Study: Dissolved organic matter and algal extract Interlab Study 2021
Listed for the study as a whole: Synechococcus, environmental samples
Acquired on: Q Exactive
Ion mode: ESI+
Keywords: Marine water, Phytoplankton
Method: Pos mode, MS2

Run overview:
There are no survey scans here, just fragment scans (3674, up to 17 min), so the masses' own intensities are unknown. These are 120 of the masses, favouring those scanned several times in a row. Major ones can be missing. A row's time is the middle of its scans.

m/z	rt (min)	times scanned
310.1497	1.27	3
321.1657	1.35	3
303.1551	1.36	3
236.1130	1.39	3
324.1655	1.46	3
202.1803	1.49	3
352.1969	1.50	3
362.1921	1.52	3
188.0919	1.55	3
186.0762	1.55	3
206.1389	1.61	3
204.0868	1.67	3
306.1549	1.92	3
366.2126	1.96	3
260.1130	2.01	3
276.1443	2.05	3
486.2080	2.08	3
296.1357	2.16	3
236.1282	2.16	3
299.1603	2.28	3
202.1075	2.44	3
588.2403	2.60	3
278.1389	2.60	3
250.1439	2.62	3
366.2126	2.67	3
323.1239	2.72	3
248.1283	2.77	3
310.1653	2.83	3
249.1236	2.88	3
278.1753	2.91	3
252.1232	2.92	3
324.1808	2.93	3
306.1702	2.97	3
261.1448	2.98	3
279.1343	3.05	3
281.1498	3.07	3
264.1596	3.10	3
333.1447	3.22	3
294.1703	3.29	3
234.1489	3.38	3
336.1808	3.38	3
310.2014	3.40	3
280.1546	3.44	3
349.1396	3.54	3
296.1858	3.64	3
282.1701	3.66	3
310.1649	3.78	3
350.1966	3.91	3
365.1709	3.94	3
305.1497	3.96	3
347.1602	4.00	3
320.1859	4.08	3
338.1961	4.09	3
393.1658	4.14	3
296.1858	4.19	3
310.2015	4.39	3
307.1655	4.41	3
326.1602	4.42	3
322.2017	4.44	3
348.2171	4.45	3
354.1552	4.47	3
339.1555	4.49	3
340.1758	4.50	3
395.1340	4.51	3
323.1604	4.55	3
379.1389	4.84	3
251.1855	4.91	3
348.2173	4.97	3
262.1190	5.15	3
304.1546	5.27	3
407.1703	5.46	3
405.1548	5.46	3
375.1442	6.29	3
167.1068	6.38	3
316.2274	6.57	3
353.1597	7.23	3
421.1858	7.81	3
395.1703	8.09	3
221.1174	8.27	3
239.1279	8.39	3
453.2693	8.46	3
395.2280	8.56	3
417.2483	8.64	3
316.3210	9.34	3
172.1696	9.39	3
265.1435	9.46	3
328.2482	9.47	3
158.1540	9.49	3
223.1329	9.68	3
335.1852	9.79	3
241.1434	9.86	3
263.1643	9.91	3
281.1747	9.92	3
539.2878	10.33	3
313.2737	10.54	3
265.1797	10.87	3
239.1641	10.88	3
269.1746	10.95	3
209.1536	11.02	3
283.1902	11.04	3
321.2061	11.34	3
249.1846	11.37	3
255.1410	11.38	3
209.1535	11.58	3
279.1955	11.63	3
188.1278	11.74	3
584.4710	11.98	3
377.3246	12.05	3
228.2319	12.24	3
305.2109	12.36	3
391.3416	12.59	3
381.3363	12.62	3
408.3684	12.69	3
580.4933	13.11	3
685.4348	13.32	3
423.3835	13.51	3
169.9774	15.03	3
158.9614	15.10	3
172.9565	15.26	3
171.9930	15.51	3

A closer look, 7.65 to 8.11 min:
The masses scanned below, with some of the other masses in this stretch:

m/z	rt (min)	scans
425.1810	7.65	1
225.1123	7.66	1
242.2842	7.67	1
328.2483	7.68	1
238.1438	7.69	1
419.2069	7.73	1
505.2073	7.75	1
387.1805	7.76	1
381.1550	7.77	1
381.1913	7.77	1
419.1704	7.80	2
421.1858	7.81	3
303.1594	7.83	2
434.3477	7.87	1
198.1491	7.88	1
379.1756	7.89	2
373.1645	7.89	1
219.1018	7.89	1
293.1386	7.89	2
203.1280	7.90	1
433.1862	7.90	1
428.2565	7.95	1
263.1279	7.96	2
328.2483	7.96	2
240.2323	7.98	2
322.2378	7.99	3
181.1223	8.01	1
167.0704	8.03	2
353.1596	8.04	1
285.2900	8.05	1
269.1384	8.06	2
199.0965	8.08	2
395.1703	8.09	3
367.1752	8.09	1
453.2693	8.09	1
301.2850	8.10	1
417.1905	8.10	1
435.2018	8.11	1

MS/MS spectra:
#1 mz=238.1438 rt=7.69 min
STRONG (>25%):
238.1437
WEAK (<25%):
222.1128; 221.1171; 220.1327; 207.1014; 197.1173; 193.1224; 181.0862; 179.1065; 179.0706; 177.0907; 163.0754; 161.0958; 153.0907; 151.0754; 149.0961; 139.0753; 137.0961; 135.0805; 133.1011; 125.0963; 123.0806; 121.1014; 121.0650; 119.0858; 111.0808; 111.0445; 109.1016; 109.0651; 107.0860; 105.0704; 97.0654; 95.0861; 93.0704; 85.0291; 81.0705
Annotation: Composition C13H20NO3+; not identified further.
Assigned peaks:
  238.1437 C13H20NO3+ (precursor)
  222.1128 C12H16NO3+ (loss of CH4)
  221.1171 C13H17O3+ (loss of NH3)
  207.1014 C12H15O3+ (loss of CH5N)
  197.1173 C11H17O3+ (loss of C2H3N)
  193.1224 C12H17O2+ (loss of CH3NO)
  181.0862 C10H13O3+ (loss of C3H7N)
  179.1065 C11H15O2+ (loss of C2H5NO)
  179.0706 C10H11O3+ (loss of C3H9N)
  177.0907 C11H13O2+ (loss of C2H7NO)
  163.0754 C10H11O2+ (loss of C3H9NO)
  161.0958 C11H13O+ (loss of C2H7NO2)
  153.0907 C9H13O2+ (loss of C4H7NO)
  151.0754 C9H11O2+ (loss of C4H9NO)
  149.0961 C10H13O+ (loss of C3H7NO2)
  139.0753 C8H11O2+ (loss of C5H9NO)
  137.0961 C9H13O+ (loss of C4H7NO2)
  135.0805 C9H11O+ (loss of C4H9NO2)
  125.0963 C8H13O+ (loss of C5H7NO2)
  121.0650 C8H9O+ (loss of C5H11NO2)
  119.0858 C9H11+ (loss of C4H9NO3)
  111.0808 C7H11O+ (loss of C6H9NO2)
  111.0445 C6H7O2+ (loss of C7H13NO)
  109.1016 C8H13+ (loss of C5H7NO3)
  109.0651 C7H9O+ (loss of C6H11NO2)
  107.0860 C8H11+ (loss of C5H9NO3)
  105.0704 C8H9+ (loss of C5H11NO3)
  97.0654 C6H9O+ (loss of C7H11NO2)
  95.0861 C7H11+ (loss of C6H9NO3)
  93.0704 C7H9+ (loss of C6H11NO3)
  85.0291 C4H5O2+ (loss of C9H15NO)
  81.0705 C6H9+ (loss of C7H11NO3)

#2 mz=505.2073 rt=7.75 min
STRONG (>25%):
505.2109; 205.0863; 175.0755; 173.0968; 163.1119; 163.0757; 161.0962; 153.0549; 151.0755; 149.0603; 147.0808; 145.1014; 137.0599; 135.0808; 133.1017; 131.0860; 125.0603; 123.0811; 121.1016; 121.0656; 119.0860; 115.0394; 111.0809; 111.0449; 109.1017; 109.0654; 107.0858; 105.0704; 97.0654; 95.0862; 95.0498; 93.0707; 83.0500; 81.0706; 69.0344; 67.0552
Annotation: Ion formula probably C26H33O10+.
Assigned peaks:
  505.2109 C26H33O10+ (precursor)
  205.0863 C12H13O3+
  175.0755 C11H11O2+
  173.0968 C12H13O+
  163.1119 C11H15O+
  163.0757 C10H11O2+
  161.0962 C11H13O+
  153.0549 C8H9O3+
  151.0755 C9H11O2+
  149.0603 C9H9O2+
  147.0808 C10H11O+
  145.1014 C11H13+
  137.0599 C8H9O2+
  135.0808 C9H11O+
  131.0860 C10H11+
  125.0603 C7H9O2+
  121.0656 C8H9O+
  119.0860 C9H11+
  115.0394 C5H7O3+
  111.0809 C7H11O+
  111.0449 C6H7O2+
  109.1017 C8H13+
  109.0654 C7H9O+
  107.0858 C8H11+
  105.0704 C8H9+
  97.0654 C6H9O+
  95.0862 C7H11+
  95.0498 C6H7O+
  93.0707 C7H9+
  83.0500 C5H7O+
  81.0706 C6H9+
  69.0344 C4H5O+
  67.0552 C5H7+

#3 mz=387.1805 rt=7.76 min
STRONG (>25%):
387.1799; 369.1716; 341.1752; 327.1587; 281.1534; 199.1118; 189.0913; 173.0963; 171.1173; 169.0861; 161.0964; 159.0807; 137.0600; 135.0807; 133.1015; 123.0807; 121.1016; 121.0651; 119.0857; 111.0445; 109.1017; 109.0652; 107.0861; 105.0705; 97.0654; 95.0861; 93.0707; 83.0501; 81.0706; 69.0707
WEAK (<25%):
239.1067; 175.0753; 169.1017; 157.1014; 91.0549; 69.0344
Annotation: Composition C22H27O6+; not identified further.
Assigned peaks:
  387.1799 C22H27O6+ (precursor)
  369.1716 C22H25O5+ (loss of H2O)
  341.1752 C21H25O4+ (loss of CH2O2)
  281.1534 C19H21O2+ (loss of C3H6O4)
  239.1067 C16H15O2+ (loss of C6H12O4)
  199.1118 C14H15O+ (loss of C8H12O5)
  189.0913 C12H13O2+ (loss of C10H14O4)
  175.0753 C11H11O2+
  173.0963 C12H13O+
  171.1173 C13H15+
  169.1017 C13H13+
  169.0861 C9H13O3+
  161.0964 C11H13O+
  159.0807 C11H11O+
  157.1014 C12H13+
  137.0600 C8H9O2+
  135.0807 C9H11O+
  121.0651 C8H9O+
  119.0857 C9H11+
  111.0445 C6H7O2+
  109.1017 C8H13+
  109.0652 C7H9O+
  107.0861 C8H11+
  105.0705 C8H9+
  97.0654 C6H9O+
  95.0861 C7H11+
  93.0707 C7H9+
  91.0549 C7H7+
  83.0501 C5H7O+
  81.0706 C6H9+
  69.0707 C5H9+
  69.0344 C4H5O+

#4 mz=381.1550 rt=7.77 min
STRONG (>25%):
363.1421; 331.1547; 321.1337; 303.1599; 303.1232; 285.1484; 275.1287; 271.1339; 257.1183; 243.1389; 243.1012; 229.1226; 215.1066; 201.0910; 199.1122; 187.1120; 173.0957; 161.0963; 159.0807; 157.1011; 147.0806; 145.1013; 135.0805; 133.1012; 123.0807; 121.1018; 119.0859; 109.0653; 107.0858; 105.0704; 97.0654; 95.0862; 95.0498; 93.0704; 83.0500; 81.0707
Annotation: C19H25O8+; most likely C19H24O8 as [M+H]+. No structure assigned.
Assigned peaks:
  321.1337 C17H21O6+ (loss of C2H4O2)
  303.1599 C18H23O4+ (loss of CH2O4)
  303.1232 C17H19O5+ (loss of C2H6O3)
  285.1484 C18H21O3+ (loss of CH4O5)
  275.1287 C16H19O4+ (loss of C3H6O4)
  271.1339 C17H19O3+ (loss of C2H6O5)
  257.1183 C16H17O3+ (loss of C3H8O5)
  243.1389 C16H19O2+ (loss of C3H6O6)
  229.1226 C15H17O2+ (loss of C4H8O6)
  215.1066 C14H15O2+ (loss of C5H10O6)
  201.0910 C13H13O2+ (loss of C6H12O6)
  199.1122 C14H15O+ (loss of C5H10O7)
  187.1120 C13H15O+ (loss of C6H10O7)
  173.0957 C12H13O+
  161.0963 C11H13O+
  159.0807 C11H11O+
  157.1011 C12H13+
  147.0806 C10H11O+
  145.1013 C11H13+
  135.0805 C9H11O+
  119.0859 C9H11+
  109.0653 C7H9O+
  107.0858 C8H11+
  105.0704 C8H9+
  97.0654 C6H9O+
  95.0862 C7H11+
  95.0498 C6H7O+
  93.0704 C7H9+
  83.0500 C5H7O+
  81.0707 C6H9+

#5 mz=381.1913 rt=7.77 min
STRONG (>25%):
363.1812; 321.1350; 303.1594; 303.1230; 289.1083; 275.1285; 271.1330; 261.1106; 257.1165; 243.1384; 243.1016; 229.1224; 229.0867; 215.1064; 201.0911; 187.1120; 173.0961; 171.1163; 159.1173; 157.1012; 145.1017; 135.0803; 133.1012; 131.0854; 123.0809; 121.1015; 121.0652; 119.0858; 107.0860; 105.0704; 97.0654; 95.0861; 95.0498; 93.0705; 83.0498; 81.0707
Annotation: C20H29O7+; most likely C20H28O7 as [M+H]+. No structure assigned.
Assigned peaks:
  363.1812 C20H27O6+ (loss of H2O)
  321.1350 C17H21O6+ (loss of C3H8O)
  303.1594 C18H23O4+ (loss of C2H6O3)
  303.1230 C17H19O5+
  275.1285 C16H19O4+ (loss of C4H10O3)
  271.1330 C17H19O3+
  243.1384 C16H19O2+ (loss of C4H10O5)
  229.1224 C15H17O2+ (loss of C5H12O5)
  215.1064 C14H15O2+ (loss of C6H14O5)
  201.0911 C13H13O2+ (loss of C7H16O5)
  187.1120 C13H15O+ (loss of C7H14O6)
  173.0961 C12H13O+
  159.1173 C12H15+
  157.1012 C12H13+
  145.1017 C11H13+
  135.0803 C9H11O+
  131.0854 C10H11+
  121.0652 C8H9O+
  119.0858 C9H11+
  107.0860 C8H11+
  105.0704 C8H9+
  97.0654 C6H9O+
  95.0861 C7H11+
  95.0498 C6H7O+
  93.0705 C7H9+
  83.0498 C5H7O+
  81.0707 C6H9+

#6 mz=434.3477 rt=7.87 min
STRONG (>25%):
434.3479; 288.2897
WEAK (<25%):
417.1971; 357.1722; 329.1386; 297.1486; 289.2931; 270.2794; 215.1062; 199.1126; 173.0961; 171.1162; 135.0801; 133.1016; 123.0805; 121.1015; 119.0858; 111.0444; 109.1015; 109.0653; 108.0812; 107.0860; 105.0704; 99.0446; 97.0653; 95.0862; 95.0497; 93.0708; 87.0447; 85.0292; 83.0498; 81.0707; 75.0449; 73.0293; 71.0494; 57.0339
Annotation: Composition C23H48NO6+; not identified further. This scan alone may not settle the call.
Assigned peaks:
  434.3479 C23H48NO6+ (precursor)
  288.2897 C17H38NO2+ (loss of C6H10O4)
  270.2794 C17H36NO+ (loss of C6H12O5)
  173.0961 C12H13O+
  119.0858 C9H11+
  111.0444 C6H7O2+
  109.1015 C8H13+
  109.0653 C7H9O+
  108.0812 C7H10N+
  107.0860 C8H11+
  97.0653 C6H9O+
  95.0862 C7H11+
  95.0497 C6H7O+
  93.0708 C7H9+
  87.0447 C4H7O2+
  85.0292 C4H5O2+
  83.0498 C5H7O+
  81.0707 C6H9+
  75.0449 C3H7O2+
  73.0293 C3H5O2+
  71.0494 C4H7O+

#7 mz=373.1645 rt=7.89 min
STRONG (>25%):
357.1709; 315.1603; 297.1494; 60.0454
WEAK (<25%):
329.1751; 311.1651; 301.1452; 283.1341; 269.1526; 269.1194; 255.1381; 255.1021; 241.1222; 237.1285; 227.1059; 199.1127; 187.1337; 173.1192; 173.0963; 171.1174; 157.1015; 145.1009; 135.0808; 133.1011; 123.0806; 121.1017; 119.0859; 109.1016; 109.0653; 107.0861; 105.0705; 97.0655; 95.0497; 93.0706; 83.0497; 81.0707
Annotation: Composition C21H25O6+; not identified further. This scan alone may not settle the call.
Assigned peaks:
  329.1751 C20H25O4+ (loss of CO2)
  315.1603 C19H23O4+ (loss of C2H2O2)
  311.1651 C20H23O3+ (loss of CH2O3)
  301.1452 C18H21O4+ (loss of C3H4O2)
  297.1494 C19H21O3+ (loss of C2H4O3)
  283.1341 C18H19O3+ (loss of C3H6O3)
  255.1381 C17H19O2+ (loss of C4H6O4)
  255.1021 C16H15O3+ (loss of C5H10O3)
  241.1222 C16H17O2+ (loss of C5H8O4)
  237.1285 C17H17O+ (loss of C4H8O5)
  199.1127 C14H15O+ (loss of C7H10O5)
  187.1337 C10H19O3+ (loss of C11H6O3)
  173.0963 C12H13O+
  171.1174 C13H15+
  157.1015 C12H13+
  145.1009 C11H13+
  135.0808 C9H11O+
  119.0859 C9H11+
  109.1016 C8H13+
  109.0653 C7H9O+
  107.0861 C8H11+
  105.0705 C8H9+
  97.0655 C6H9O+
  95.0497 C6H7O+
  93.0706 C7H9+
  83.0497 C5H7O+
  81.0707 C6H9+

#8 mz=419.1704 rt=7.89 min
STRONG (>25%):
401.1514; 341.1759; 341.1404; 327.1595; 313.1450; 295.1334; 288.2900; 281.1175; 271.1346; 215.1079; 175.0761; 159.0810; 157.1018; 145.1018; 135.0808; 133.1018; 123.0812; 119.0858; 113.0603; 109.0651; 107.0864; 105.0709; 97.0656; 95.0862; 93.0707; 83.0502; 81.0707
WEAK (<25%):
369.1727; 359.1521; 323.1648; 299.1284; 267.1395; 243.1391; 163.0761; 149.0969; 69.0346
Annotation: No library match. Formula: undetermined. Losses from the precursor: C6H8O6 to 243.1391. By mass alone: 157.1018 C12H13+, 149.0969 C10H13O+, 145.1018 C11H13+, 135.0808 C9H11O+, 119.0858 C9H11+, 113.0603 C6H9O2+, 109.0651 C7H9O+, 107.0864 C8H11+, 97.0656 C6H9O+, 95.0862 C7H11+, 93.0707 C7H9+, 81.0707 C6H9+.

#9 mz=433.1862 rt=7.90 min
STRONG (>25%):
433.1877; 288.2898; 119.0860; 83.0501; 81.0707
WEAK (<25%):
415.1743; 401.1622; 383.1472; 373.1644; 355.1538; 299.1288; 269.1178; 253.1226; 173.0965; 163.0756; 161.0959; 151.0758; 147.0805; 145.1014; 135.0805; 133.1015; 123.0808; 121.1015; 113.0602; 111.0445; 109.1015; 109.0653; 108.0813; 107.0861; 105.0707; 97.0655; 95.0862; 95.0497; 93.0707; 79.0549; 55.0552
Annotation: C23H29O8+; most likely C23H28O8 as [M+H]+. No structure assigned.
Assigned peaks:
  433.1877 C23H29O8+ (precursor)
  401.1622 C22H25O7+ (loss of CH4O)
  373.1644 C21H25O6+ (loss of C2H4O2)
  355.1538 C21H23O5+ (loss of C2H6O3)
  299.1288 C18H19O4+ (loss of C5H10O4)
  269.1178 C17H17O3+ (loss of C6H12O5)
  253.1226 C17H17O2+ (loss of C6H12O6)
  173.0965 C12H13O+
  163.0756 C10H11O2+
  161.0959 C11H13O+
  151.0758 C9H11O2+
  147.0805 C10H11O+
  145.1014 C11H13+
  135.0805 C9H11O+
  119.0860 C9H11+
  113.0602 C6H9O2+
  111.0445 C6H7O2+
  109.1015 C8H13+
  109.0653 C7H9O+
  107.0861 C8H11+
  105.0707 C8H9+
  97.0655 C6H9O+
  95.0862 C7H11+
  95.0497 C6H7O+
  93.0707 C7H9+
  83.0501 C5H7O+
  81.0707 C6H9+
  79.0549 C6H7+
  55.0552 C4H7+

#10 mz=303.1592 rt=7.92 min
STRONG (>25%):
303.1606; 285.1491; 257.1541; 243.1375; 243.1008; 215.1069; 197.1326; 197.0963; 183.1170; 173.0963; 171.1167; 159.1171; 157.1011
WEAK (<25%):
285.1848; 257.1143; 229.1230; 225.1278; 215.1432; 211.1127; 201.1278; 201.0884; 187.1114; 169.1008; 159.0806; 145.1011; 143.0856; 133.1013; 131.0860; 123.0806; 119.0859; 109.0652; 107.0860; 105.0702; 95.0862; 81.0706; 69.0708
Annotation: Composition C18H23O4+; not identified further.
Assigned peaks:
  303.1606 C18H23O4+ (precursor)
  285.1491 C18H21O3+ (loss of H2O)
  257.1541 C17H21O2+ (loss of CH2O2)
  229.1230 C15H17O2+ (loss of C3H6O2)
  225.1278 C16H17O+ (loss of C2H6O3)
  215.1432 C15H19O+ (loss of C3H4O3)
  215.1069 C14H15O2+ (loss of C4H8O2)
  211.1127 C15H15O+ (loss of C3H8O3)
  201.1278 C14H17O+ (loss of C4H6O3)
  197.1326 C15H17+ (loss of C3H6O4)
  197.0963 C14H13O+ (loss of C4H10O3)
  187.1114 C13H15O+ (loss of C5H8O3)
  183.1170 C14H15+ (loss of C4H8O4)
  173.0963 C12H13O+ (loss of C6H10O3)
  171.1167 C13H15+ (loss of C5H8O4)
  169.1008 C13H13+ (loss of C5H10O4)
  159.1171 C12H15+ (loss of C6H8O4)
  159.0806 C11H11O+ (loss of C7H12O3)
  157.1011 C12H13+ (loss of C6H10O4)
  145.1011 C11H13+ (loss of C7H10O4)
  143.0856 C11H11+ (loss of C7H12O4)
  131.0860 C10H11+ (loss of C8H12O4)
  119.0859 C9H11+ (loss of C9H12O4)
  109.0652 C7H9O+ (loss of C11H14O3)
  107.0860 C8H11+ (loss of C10H12O4)
  105.0702 C8H9+ (loss of C10H14O4)
  95.0862 C7H11+
  81.0706 C6H9+
  69.0708 C5H9+

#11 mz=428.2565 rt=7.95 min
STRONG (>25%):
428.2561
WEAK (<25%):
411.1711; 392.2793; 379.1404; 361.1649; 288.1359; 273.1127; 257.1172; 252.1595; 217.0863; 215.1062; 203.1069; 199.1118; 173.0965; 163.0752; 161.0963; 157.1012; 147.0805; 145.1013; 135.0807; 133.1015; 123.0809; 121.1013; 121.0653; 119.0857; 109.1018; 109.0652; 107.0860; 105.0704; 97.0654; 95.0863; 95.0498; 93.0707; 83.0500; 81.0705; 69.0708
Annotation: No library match. Formula: undetermined. By mass alone: 157.1012 C12H13+, 145.1013 C11H13+, 135.0807 C9H11O+, 121.0653 C8H9O+, 119.0857 C9H11+, 109.1018 C8H13+, 109.0652 C7H9O+, 107.0860 C8H11+, 105.0704 C8H9+, 97.0654 C6H9O+, 95.0863 C7H11+, 95.0498 C6H7O+, 93.0707 C7H9+, 83.0500 C5H7O+, 81.0705 C6H9+.

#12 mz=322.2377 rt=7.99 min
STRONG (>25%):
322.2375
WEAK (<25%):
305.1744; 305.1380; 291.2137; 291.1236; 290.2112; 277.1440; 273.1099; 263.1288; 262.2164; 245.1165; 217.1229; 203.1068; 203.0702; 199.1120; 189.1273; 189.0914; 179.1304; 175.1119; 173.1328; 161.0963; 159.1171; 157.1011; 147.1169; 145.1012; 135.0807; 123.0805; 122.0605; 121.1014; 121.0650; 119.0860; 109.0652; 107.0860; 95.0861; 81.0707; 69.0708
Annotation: Composition C19H32NO3+; not identified further.

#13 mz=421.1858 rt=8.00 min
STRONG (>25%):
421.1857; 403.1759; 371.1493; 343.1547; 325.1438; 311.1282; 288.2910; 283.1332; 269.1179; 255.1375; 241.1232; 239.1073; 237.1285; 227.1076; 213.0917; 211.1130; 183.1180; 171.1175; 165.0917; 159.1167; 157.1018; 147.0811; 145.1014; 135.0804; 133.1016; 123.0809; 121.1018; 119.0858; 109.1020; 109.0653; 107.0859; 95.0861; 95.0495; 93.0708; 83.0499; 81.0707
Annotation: C22H29O8+; most likely C22H28O8 as [M+H]+. No structure assigned.
Assigned peaks:
  421.1857 C22H29O8+ (precursor)
  403.1759 C22H27O7+ (loss of H2O)
  371.1493 C21H23O6+
  343.1547 C20H23O5+ (loss of C2H6O3)
  325.1438 C20H21O4+
  311.1282 C19H19O4+
  283.1332 C18H19O3+ (loss of C4H10O5)
  269.1179 C17H17O3+ (loss of C5H12O5)
  241.1232 C16H17O2+ (loss of C6H12O6)
  239.1073 C16H15O2+ (loss of C6H14O6)
  237.1285 C17H17O+ (loss of C5H12O7)
  227.1076 C15H15O2+ (loss of C7H14O6)
  213.0917 C14H13O2+
  211.1130 C15H15O+
  183.1180 C14H15+
  171.1175 C13H15+
  165.0917 C10H13O2+
  159.1167 C12H15+
  157.1018 C12H13+
  147.0811 C10H11O+
  145.1014 C11H13+
  135.0804 C9H11O+
  119.0858 C9H11+
  109.1020 C8H13+
  109.0653 C7H9O+
  107.0859 C8H11+
  95.0861 C7H11+
  95.0495 C6H7O+
  93.0708 C7H9+
  83.0499 C5H7O+
  81.0707 C6H9+

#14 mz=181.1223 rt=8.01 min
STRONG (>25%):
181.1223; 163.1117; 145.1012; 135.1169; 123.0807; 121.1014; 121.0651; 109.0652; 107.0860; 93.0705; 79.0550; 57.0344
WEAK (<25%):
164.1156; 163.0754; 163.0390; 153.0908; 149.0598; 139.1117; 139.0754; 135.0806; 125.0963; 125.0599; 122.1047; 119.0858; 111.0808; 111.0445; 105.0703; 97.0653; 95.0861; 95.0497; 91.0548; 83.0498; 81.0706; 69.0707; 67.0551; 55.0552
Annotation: Likely Dihydroactinidiolide, CC1(C)CCCC2(C)OC(=O)C=C12 or a close isomer (C11H16O2, [M+H]+). Likely class: Benzofurans.
Ranked candidates for C11H16O2 [M+H]+:
  0.39 Dihydroactinidiolide, CC1(C)CCCC2(C)OC(=O)C=C12
  0.61 something else
Assigned peaks:
  181.1223 C11H17O2+ (precursor)
  163.1117 C11H15O+ (loss of H2O)
  153.0908 C9H13O2+ (loss of C2H4)
  145.1012 C11H13+ (loss of 2 H2O)
  139.1117 C9H15O+ (loss of C2H2O)
  139.0754 C8H11O2+ (loss of C3H6)
  135.1169 C10H15+ (loss of CH2O2)
  135.0806 C9H11O+ (loss of C2H6O)
  125.0963 C8H13O+ (loss of C3H4O)
  125.0599 C7H9O2+ (loss of C4H8)
  121.0651 C8H9O+ (loss of C3H8O)
  119.0858 C9H11+ (loss of C2H6O2)
  111.0808 C7H11O+ (loss of C4H6O)
  111.0445 C6H7O2+ (loss of C5H10)
  109.0652 C7H9O+ (loss of C4H8O)
  107.0860 C8H11+ (loss of C3H6O2)
  105.0703 C8H9+ (loss of C3H8O2)
  97.0653 C6H9O+ (loss of C5H8O)
  95.0861 C7H11+ (loss of C4H6O2)
  95.0497 C6H7O+ (loss of C5H10O)
  93.0705 C7H9+ (loss of C4H8O2)
  91.0548 C7H7+ (loss of C4H10O2)
  83.0498 C5H7O+ (loss of C6H10O)
  81.0706 C6H9+ (loss of C5H8O2)
  79.0550 C6H7+ (loss of C5H10O2)
  69.0707 C5H9+ (loss of C6H8O2)
  67.0551 C5H7+ (loss of C6H10O2)
  57.0344 C3H5O+ (loss of C8H12O)
  55.0552 C4H7+ (loss of C7H10O2)

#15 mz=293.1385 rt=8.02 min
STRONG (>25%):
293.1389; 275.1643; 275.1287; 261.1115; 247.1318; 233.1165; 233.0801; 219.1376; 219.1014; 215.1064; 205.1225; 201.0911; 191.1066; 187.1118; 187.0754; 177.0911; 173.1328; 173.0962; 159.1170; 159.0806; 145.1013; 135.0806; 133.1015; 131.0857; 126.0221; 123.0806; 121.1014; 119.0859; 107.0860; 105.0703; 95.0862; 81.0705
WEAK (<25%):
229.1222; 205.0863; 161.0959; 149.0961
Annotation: Composition C16H21O5+; not identified further.
Assigned peaks:
  293.1389 C16H21O5+ (precursor)
  275.1287 C16H19O4+ (loss of H2O)
  229.1222 C15H17O2+ (loss of CH2O2 + H2O)
  219.1376 C14H19O2+ (loss of C2H2O3)
  219.1014 C13H15O3+ (loss of C3H6O2)
  215.1064 C14H15O2+ (loss of C2H6O3)
  205.1225 C13H17O2+ (loss of C3H4O3)
  205.0863 C12H13O3+ (loss of C4H8O2)
  201.0911 C13H13O2+ (loss of C3H8O3)
  191.1066 C12H15O2+ (loss of C4H6O3)
  187.1118 C13H15O+ (loss of C3H6O4)
  187.0754 C12H11O2+ (loss of C4H10O3)
  177.0911 C11H13O2+ (loss of C5H8O3)
  173.1328 C13H17+ (loss of C3H4O5)
  173.0962 C12H13O+ (loss of C4H8O4)
  161.0959 C11H13O+ (loss of C5H8O4)
  159.1170 C12H15+ (loss of C4H6O5)
  159.0806 C11H11O+ (loss of C5H10O4)
  149.0961 C10H13O+ (loss of C6H8O4)
  145.1013 C11H13+ (loss of C5H8O5)
  135.0806 C9H11O+ (loss of C7H10O4)
  131.0857 C10H11+ (loss of C6H10O5)
  119.0859 C9H11+ (loss of C7H10O5)
  107.0860 C8H11+ (loss of C8H10O5)
  105.0703 C8H9+ (loss of C8H12O5)
  95.0862 C7H11+ (loss of C9H10O5)
  81.0705 C6H9+

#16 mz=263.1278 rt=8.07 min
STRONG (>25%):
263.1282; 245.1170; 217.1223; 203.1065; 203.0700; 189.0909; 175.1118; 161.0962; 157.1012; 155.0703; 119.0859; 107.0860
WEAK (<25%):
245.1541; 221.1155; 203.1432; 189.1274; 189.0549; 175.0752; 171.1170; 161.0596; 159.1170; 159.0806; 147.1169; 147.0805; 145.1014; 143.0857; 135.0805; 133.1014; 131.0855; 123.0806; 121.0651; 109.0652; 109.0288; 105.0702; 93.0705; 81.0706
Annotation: Composition C15H19O4+; not identified further. Another ion of the same compound would help confirm this.
Assigned peaks:
  263.1282 C15H19O4+ (precursor)
  245.1170 C15H17O3+ (loss of H2O)
  217.1223 C14H17O2+ (loss of CH2O2)
  203.1065 C13H15O2+ (loss of C2H4O2)
  203.0700 C12H11O3+ (loss of C3H8O)
  189.1274 C13H17O+ (loss of C2H2O3)
  189.0909 C12H13O2+ (loss of C3H6O2)
  189.0549 C11H9O3+ (loss of C4H10O)
  175.1118 C12H15O+ (loss of C3H4O3)
  175.0752 C11H11O2+ (loss of C4H8O2)
  171.1170 C13H15+ (loss of C2H4O4)
  161.0962 C11H13O+ (loss of C4H6O3)
  161.0596 C10H9O2+ (loss of C5H10O2)
  159.1170 C12H15+ (loss of C3H4O4)
  159.0806 C11H11O+ (loss of C4H8O3)
  157.1012 C12H13+ (loss of C3H6O4)
  155.0703 C8H11O3+ (loss of C7H8O)
  147.1169 C11H15+ (loss of C4H4O4)
  147.0805 C10H11O+ (loss of C5H8O3)
  145.1014 C11H13+ (loss of C4H6O4)
  143.0857 C11H11+ (loss of C4H8O4)
  135.0805 C9H11O+ (loss of C6H8O3)
  131.0855 C10H11+ (loss of C5H8O4)
  121.0651 C8H9O+ (loss of C7H10O3)
  119.0859 C9H11+ (loss of C6H8O4)
  109.0652 C7H9O+ (loss of C8H10O3)
  109.0288 C6H5O2+ (loss of C9H14O2)
  107.0860 C8H11+ (loss of C7H8O4)
  105.0702 C8H9+ (loss of C7H10O4)
  93.0705 C7H9+ (loss of C8H10O4)
  81.0706 C6H9+ (loss of C9H10O4)

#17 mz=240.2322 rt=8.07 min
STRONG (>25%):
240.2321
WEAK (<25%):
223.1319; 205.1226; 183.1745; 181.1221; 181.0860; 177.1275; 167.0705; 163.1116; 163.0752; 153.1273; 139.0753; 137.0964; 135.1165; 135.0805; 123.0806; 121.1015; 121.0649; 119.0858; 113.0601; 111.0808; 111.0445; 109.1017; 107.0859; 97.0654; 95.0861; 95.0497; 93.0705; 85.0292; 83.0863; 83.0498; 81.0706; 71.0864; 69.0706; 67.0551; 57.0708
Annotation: Composition C15H30NO+; not identified further. Possibly formed in the source.

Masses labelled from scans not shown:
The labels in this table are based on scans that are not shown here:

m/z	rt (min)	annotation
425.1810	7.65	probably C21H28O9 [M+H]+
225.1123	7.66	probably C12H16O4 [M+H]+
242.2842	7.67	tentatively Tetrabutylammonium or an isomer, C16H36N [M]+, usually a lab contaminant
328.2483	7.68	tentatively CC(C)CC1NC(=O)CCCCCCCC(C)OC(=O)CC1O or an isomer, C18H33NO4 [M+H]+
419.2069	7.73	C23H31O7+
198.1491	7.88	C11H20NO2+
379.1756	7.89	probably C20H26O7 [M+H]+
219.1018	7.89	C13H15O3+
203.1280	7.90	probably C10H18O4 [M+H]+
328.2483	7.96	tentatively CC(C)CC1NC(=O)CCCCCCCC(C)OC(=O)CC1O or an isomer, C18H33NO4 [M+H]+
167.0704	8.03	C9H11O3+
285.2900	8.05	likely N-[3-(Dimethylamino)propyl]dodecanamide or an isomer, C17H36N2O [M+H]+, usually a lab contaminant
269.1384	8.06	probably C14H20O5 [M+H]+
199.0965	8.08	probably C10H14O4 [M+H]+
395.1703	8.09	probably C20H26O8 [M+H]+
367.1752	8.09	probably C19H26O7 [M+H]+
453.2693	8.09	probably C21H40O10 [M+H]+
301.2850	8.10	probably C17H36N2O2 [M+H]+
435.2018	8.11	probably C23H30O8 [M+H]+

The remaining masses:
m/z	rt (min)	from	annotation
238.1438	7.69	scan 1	C13H20NO3+
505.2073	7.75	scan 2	tentatively C26H33O10+
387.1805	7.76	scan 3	C22H27O6+
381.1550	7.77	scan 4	probably C19H24O8 [M+H]+
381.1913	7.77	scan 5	probably C20H28O7 [M+H]+
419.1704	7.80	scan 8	unassigned
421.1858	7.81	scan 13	probably C22H28O8 [M+H]+
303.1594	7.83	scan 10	C18H23O4+
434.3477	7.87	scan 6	probably C23H48NO6+
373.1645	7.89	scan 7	probably C21H25O6+
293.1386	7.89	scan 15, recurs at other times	C16H21O5+ (perhaps background, or a peak's tail)
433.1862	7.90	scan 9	probably C23H28O8 [M+H]+
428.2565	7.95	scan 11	unassigned
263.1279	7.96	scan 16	probably C15H19O4+
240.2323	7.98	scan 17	probably C15H30NO+
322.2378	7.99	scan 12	probably C19H32NO3+
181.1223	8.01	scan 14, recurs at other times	likely Dihydroactinidiolide or an isomer, C11H16O2 [M+H]+ (perhaps background, or a peak's tail)
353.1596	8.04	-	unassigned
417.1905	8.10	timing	probably [M+H-H2O]+ of the molecule that gives 435.2018 (C23H30O8)

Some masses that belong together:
- At 8.11 min, 2 masses probably come from one molecule, C23H30O8: 435.2018 [M+H]+ and 417.1905 [M+H-H2O]+.